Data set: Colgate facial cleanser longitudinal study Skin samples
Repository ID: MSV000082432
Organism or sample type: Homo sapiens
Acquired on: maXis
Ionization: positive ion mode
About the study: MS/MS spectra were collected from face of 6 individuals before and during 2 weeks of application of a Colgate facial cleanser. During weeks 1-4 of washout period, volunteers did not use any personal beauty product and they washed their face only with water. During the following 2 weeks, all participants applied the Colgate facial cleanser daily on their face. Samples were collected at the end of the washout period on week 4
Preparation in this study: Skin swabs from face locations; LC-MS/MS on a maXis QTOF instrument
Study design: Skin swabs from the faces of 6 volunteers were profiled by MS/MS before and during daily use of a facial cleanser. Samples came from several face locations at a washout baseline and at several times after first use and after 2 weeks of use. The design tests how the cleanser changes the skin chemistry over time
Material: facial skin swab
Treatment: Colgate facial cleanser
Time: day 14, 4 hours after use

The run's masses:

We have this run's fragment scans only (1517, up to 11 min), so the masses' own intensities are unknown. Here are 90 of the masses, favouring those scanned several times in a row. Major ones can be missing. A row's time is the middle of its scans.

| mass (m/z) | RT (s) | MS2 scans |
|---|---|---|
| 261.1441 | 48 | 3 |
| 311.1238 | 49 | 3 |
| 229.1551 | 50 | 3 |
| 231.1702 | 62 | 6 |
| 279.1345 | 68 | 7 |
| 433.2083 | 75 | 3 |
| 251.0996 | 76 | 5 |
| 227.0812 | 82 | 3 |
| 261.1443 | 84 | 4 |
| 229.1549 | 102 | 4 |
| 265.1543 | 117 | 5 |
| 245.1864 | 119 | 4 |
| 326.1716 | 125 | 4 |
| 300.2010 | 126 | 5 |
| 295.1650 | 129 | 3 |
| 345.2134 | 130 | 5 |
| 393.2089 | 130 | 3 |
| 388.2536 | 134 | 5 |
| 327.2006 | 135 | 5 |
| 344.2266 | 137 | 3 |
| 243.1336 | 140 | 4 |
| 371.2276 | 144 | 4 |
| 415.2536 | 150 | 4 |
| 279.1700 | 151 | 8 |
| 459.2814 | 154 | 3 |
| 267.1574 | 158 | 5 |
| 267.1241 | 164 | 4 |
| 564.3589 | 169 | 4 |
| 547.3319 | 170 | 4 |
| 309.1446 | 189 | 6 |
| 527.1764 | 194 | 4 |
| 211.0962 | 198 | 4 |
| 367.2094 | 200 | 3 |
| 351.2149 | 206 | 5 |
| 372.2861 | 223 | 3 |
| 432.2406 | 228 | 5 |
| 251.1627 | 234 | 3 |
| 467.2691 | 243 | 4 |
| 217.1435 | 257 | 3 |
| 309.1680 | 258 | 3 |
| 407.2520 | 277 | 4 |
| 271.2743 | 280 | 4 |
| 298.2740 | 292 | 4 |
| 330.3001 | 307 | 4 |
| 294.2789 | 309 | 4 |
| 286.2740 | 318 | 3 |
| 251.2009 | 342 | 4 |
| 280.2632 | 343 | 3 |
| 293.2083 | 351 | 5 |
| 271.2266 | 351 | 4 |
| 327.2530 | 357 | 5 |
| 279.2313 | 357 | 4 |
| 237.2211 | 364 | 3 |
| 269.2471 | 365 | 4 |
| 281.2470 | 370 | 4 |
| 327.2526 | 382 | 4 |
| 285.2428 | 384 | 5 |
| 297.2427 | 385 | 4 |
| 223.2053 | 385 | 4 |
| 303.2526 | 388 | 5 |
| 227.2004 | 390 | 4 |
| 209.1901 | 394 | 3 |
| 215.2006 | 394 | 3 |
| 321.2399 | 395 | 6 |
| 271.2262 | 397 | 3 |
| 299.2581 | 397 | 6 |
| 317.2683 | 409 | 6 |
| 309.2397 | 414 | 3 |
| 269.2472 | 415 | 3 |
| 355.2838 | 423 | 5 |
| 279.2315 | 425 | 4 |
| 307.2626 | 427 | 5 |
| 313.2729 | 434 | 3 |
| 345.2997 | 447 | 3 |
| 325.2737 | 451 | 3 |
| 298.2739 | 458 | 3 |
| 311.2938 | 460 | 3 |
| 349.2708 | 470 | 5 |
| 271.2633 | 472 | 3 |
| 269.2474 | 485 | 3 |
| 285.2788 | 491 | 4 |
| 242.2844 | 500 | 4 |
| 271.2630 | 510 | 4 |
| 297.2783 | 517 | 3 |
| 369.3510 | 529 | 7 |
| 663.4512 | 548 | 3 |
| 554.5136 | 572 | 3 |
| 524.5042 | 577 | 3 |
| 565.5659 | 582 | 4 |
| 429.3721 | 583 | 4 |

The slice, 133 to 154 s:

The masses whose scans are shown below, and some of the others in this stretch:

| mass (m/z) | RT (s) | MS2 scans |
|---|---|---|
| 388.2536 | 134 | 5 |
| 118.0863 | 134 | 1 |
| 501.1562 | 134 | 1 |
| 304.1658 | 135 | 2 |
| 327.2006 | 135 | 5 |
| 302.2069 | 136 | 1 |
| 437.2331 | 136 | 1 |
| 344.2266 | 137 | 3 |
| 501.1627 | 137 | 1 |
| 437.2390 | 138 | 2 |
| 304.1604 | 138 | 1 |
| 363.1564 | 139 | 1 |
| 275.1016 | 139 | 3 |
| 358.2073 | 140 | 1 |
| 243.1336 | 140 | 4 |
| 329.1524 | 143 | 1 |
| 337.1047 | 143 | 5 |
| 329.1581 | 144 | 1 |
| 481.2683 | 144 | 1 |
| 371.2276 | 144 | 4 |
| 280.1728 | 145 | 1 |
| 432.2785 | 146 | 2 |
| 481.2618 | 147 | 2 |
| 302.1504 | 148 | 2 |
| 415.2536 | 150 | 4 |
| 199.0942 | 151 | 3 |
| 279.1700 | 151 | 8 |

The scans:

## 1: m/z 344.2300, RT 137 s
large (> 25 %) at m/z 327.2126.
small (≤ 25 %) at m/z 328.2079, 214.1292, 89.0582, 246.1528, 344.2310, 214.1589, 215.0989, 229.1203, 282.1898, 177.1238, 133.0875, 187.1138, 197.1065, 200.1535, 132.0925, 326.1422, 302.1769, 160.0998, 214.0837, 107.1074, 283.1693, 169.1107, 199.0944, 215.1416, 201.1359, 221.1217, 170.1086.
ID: Tentative composition C14H34NO8+. This scan alone may not settle the call. Much of the strong signal is not assigned to this ion.

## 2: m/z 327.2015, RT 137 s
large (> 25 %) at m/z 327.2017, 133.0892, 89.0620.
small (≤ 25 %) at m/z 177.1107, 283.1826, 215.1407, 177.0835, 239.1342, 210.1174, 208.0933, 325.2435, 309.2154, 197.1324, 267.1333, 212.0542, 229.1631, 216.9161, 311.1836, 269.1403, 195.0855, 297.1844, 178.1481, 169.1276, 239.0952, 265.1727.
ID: The ion is C14H31O8+.

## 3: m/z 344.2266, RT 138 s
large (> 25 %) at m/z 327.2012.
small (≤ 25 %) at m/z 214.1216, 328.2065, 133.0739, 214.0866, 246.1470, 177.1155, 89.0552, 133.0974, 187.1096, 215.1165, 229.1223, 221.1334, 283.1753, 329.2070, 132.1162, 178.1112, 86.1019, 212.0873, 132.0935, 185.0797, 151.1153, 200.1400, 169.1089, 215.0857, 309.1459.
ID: [M+NH4]+ of C14H30O8; best candidate, uncertain: heptaethylene glycol, OCCOCCOCCOCCOCCOCCOCCO. This scan alone may not settle the call. (p = 0.56).
Peak formulas, by exact mass: m/z 327.2012 C14H31O8+ loss of NH3
Chance of each structure for C14H30O8 [M+NH4]+: 56% heptaethylene glycol, OCCOCCOCCOCCOCCOCCOCCO | 44% not listed

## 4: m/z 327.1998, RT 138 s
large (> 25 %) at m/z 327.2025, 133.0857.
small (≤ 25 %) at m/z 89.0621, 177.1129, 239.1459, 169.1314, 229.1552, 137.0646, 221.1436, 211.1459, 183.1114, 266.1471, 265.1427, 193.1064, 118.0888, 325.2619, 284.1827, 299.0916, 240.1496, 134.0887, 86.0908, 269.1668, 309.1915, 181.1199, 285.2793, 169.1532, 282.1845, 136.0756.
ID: [M+H]+ of C14H30O8; best candidate, uncertain: heptaethylene glycol, OCCOCCOCCOCCOCCOCCOCCO.

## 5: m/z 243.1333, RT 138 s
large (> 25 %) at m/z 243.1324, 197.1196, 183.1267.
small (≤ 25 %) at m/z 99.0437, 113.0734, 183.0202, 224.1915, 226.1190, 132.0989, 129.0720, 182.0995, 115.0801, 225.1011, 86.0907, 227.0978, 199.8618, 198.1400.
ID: The ion is C11H19N2O4+. This scan alone may not settle the call.

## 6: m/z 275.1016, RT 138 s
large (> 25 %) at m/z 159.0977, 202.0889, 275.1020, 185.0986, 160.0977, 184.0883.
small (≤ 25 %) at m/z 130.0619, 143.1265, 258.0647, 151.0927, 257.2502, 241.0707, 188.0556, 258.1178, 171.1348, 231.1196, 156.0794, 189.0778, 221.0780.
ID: Tentative composition C14H15N2O4+. This scan alone may not settle the call. Much of the strong signal is not assigned to this ion.

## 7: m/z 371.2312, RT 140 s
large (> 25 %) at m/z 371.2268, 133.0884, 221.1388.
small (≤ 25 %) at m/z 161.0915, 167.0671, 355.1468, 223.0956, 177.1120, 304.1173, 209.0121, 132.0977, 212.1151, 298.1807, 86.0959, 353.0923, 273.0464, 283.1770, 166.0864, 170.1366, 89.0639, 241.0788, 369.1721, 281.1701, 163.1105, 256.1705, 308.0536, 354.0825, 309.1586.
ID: Low-mass fragments fit 161.0915 C6H13N2O3+, 86.0959 C5H12N+. Often a marker: 86.0959 (leucine or isoleucine immonium); isomers are possible.

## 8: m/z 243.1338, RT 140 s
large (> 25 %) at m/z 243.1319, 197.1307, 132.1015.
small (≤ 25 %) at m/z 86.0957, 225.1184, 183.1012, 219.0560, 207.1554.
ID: The ion is C11H19N2O4+. This scan alone may not settle the call.

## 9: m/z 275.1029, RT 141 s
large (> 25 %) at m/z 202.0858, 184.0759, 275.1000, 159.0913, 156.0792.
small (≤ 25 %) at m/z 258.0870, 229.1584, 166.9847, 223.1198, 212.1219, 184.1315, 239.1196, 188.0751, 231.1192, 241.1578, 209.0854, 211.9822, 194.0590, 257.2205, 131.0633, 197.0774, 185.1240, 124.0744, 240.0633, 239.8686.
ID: Low-mass fragments fit 159.0913 C10H11N2+. Often a marker: 159.0913 (tryptophan immonium); isomers are possible. Candidate ion formulas, none certain: C14H15N2O4+, score 0.36.

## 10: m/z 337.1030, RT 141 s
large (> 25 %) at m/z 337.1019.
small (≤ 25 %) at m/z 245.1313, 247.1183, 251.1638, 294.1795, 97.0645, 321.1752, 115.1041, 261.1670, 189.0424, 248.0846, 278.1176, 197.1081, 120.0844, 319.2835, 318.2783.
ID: The ion is C18H18NaO5+. This ion alone may not settle the call.

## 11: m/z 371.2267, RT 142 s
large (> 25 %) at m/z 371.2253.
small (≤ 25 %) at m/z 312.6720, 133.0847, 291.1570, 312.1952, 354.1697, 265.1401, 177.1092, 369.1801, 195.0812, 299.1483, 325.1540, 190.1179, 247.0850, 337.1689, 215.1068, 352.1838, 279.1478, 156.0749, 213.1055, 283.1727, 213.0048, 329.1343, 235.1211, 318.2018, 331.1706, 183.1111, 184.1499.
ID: The ion is C16H35O9+. This scan alone may not settle the call. Much of the strong signal is not assigned to this ion.

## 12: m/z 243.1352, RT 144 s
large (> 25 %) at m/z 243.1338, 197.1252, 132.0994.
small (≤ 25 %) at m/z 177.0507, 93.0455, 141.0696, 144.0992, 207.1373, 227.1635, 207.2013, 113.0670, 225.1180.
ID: Tentative composition C11H19N2O4+.

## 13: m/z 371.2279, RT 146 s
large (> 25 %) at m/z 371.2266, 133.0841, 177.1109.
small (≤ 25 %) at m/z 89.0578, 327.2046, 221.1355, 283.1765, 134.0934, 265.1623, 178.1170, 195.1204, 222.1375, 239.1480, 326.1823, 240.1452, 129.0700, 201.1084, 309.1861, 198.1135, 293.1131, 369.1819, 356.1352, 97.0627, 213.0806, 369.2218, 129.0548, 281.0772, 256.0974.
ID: The ion is C16H35O9+. This scan alone may not settle the call.

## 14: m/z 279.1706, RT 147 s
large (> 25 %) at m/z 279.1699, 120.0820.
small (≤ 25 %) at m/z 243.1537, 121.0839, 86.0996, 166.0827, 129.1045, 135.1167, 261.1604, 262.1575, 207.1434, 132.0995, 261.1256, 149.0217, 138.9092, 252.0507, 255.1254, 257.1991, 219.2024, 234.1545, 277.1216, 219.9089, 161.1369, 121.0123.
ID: Ion C15H23N2O3+, likely [M+H]+ of C15H22N2O3; structure open.

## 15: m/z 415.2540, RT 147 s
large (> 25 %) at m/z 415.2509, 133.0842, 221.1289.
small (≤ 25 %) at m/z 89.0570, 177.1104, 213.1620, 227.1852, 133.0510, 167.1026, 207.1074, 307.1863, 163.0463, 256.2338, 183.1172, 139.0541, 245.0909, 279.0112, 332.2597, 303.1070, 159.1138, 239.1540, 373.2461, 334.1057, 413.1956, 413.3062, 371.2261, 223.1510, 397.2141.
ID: The ion is C18H39O10+. This scan alone may not settle the call. Much of the strong signal is not assigned to this ion.

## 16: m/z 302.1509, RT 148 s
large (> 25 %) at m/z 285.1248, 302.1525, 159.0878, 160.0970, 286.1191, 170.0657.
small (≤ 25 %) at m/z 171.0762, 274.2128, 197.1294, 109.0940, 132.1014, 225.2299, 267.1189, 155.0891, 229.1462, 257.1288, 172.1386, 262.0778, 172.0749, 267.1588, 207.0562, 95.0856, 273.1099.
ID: Ion C16H20N3O3+, likely [M+H]+ of C16H19N3O3; structure open. This scan alone may not settle the call. (p = 0.81).
Peak formulas, by exact mass: m/z 302.1525 C16H20N3O3+ (precursor) | m/z 286.1191 C15H16N3O3+ loss of CH4 | m/z 285.1248 C16H17N2O3+ loss of NH3 | m/z 257.1288 C15H17N2O2+ loss of CH3NO | m/z 207.0562 C13H7N2O+ | m/z 197.1294 C10H17N2O2+ | m/z 172.0749 C11H10NO+ | m/z 171.0762 C7H11N2O3+ | m/z 160.0970 C7H14NO3+ | m/z 132.1014 C6H14NO2+ | m/z 95.0856 C7H11+
Chance of each structure for C16H19N3O3 [M+H]+: 15% trp-pro, NC(Cc1c[nH]c2ccccc12)C(=O)N1CCCC1C(=O)O | 85% not listed

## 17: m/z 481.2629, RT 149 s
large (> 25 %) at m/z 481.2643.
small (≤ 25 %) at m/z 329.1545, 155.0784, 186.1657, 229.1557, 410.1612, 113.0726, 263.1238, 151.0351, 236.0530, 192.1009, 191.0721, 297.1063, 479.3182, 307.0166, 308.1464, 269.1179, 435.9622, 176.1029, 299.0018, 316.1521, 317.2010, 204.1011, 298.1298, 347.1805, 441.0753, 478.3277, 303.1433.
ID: Tentative composition C20H42NaO11+. This ion alone may not settle the call.

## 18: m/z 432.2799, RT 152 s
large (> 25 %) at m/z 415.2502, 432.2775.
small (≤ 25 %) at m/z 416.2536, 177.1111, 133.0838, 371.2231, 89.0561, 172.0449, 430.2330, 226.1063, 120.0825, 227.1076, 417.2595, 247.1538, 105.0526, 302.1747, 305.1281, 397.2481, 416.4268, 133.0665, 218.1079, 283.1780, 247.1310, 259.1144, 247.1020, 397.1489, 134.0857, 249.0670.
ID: Tentative composition C18H42NO10+. This ion alone may not settle the call. (p = 0.83).
Peak formulas, by exact mass: m/z 432.2775 C18H42NO10+ (precursor) | m/z 415.2502 C18H39O10+ loss of NH3 | m/z 227.1076 C15H15O2+ | m/z 226.1063 C11H16NO4+ | m/z 177.1111 C8H17O4+ | m/z 172.0449 C3H10NO7+

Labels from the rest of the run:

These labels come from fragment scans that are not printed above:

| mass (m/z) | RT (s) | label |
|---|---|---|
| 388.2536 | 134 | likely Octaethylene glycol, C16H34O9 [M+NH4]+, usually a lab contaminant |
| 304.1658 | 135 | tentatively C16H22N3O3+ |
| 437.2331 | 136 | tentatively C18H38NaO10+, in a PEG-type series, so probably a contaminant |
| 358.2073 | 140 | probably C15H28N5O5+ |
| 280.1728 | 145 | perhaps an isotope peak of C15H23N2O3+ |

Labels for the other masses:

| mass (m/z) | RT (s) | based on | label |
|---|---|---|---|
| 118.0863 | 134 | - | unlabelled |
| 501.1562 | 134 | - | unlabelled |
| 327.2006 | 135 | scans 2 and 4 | tentatively heptaethylene glycol, C14H30O8 [M+H]+, usually a lab contaminant |
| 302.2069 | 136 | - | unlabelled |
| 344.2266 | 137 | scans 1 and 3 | tentatively heptaethylene glycol, C14H30O8 [M+NH4]+, usually a lab contaminant |
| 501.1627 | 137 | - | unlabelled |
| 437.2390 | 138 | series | probably an ethoxylated polymer, in a series 44.026 Da apart in neutral mass |
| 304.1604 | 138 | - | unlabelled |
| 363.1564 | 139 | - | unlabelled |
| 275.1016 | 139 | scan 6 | tentatively C14H15N2O4+ (the spectrum may be mixed) |
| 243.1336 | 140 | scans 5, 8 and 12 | probably C11H19N2O4+ |
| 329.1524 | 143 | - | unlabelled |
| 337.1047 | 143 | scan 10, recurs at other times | probably C18H18NaO5+ (perhaps background, or a peak's tail) |
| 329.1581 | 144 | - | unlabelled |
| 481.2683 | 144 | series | probably an ethoxylated polymer, in a series 44.026 Da apart in neutral mass |
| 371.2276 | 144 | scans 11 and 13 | probably C16H35O9+ (the spectrum may be mixed), in a PEG-type series, so probably a contaminant |
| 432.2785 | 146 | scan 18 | tentatively C18H42NO10+ |
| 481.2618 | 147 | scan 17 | tentatively C20H42NaO11+, in a PEG-type series, so probably a contaminant |
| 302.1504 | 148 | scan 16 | probably C16H19N3O3 [M+H]+ |
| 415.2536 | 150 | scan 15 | probably C18H39O10+ (the spectrum may be mixed), in a PEG-type series, so probably a contaminant |
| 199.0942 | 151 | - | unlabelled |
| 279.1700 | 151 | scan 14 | probably C15H22N2O3 [M+H]+ |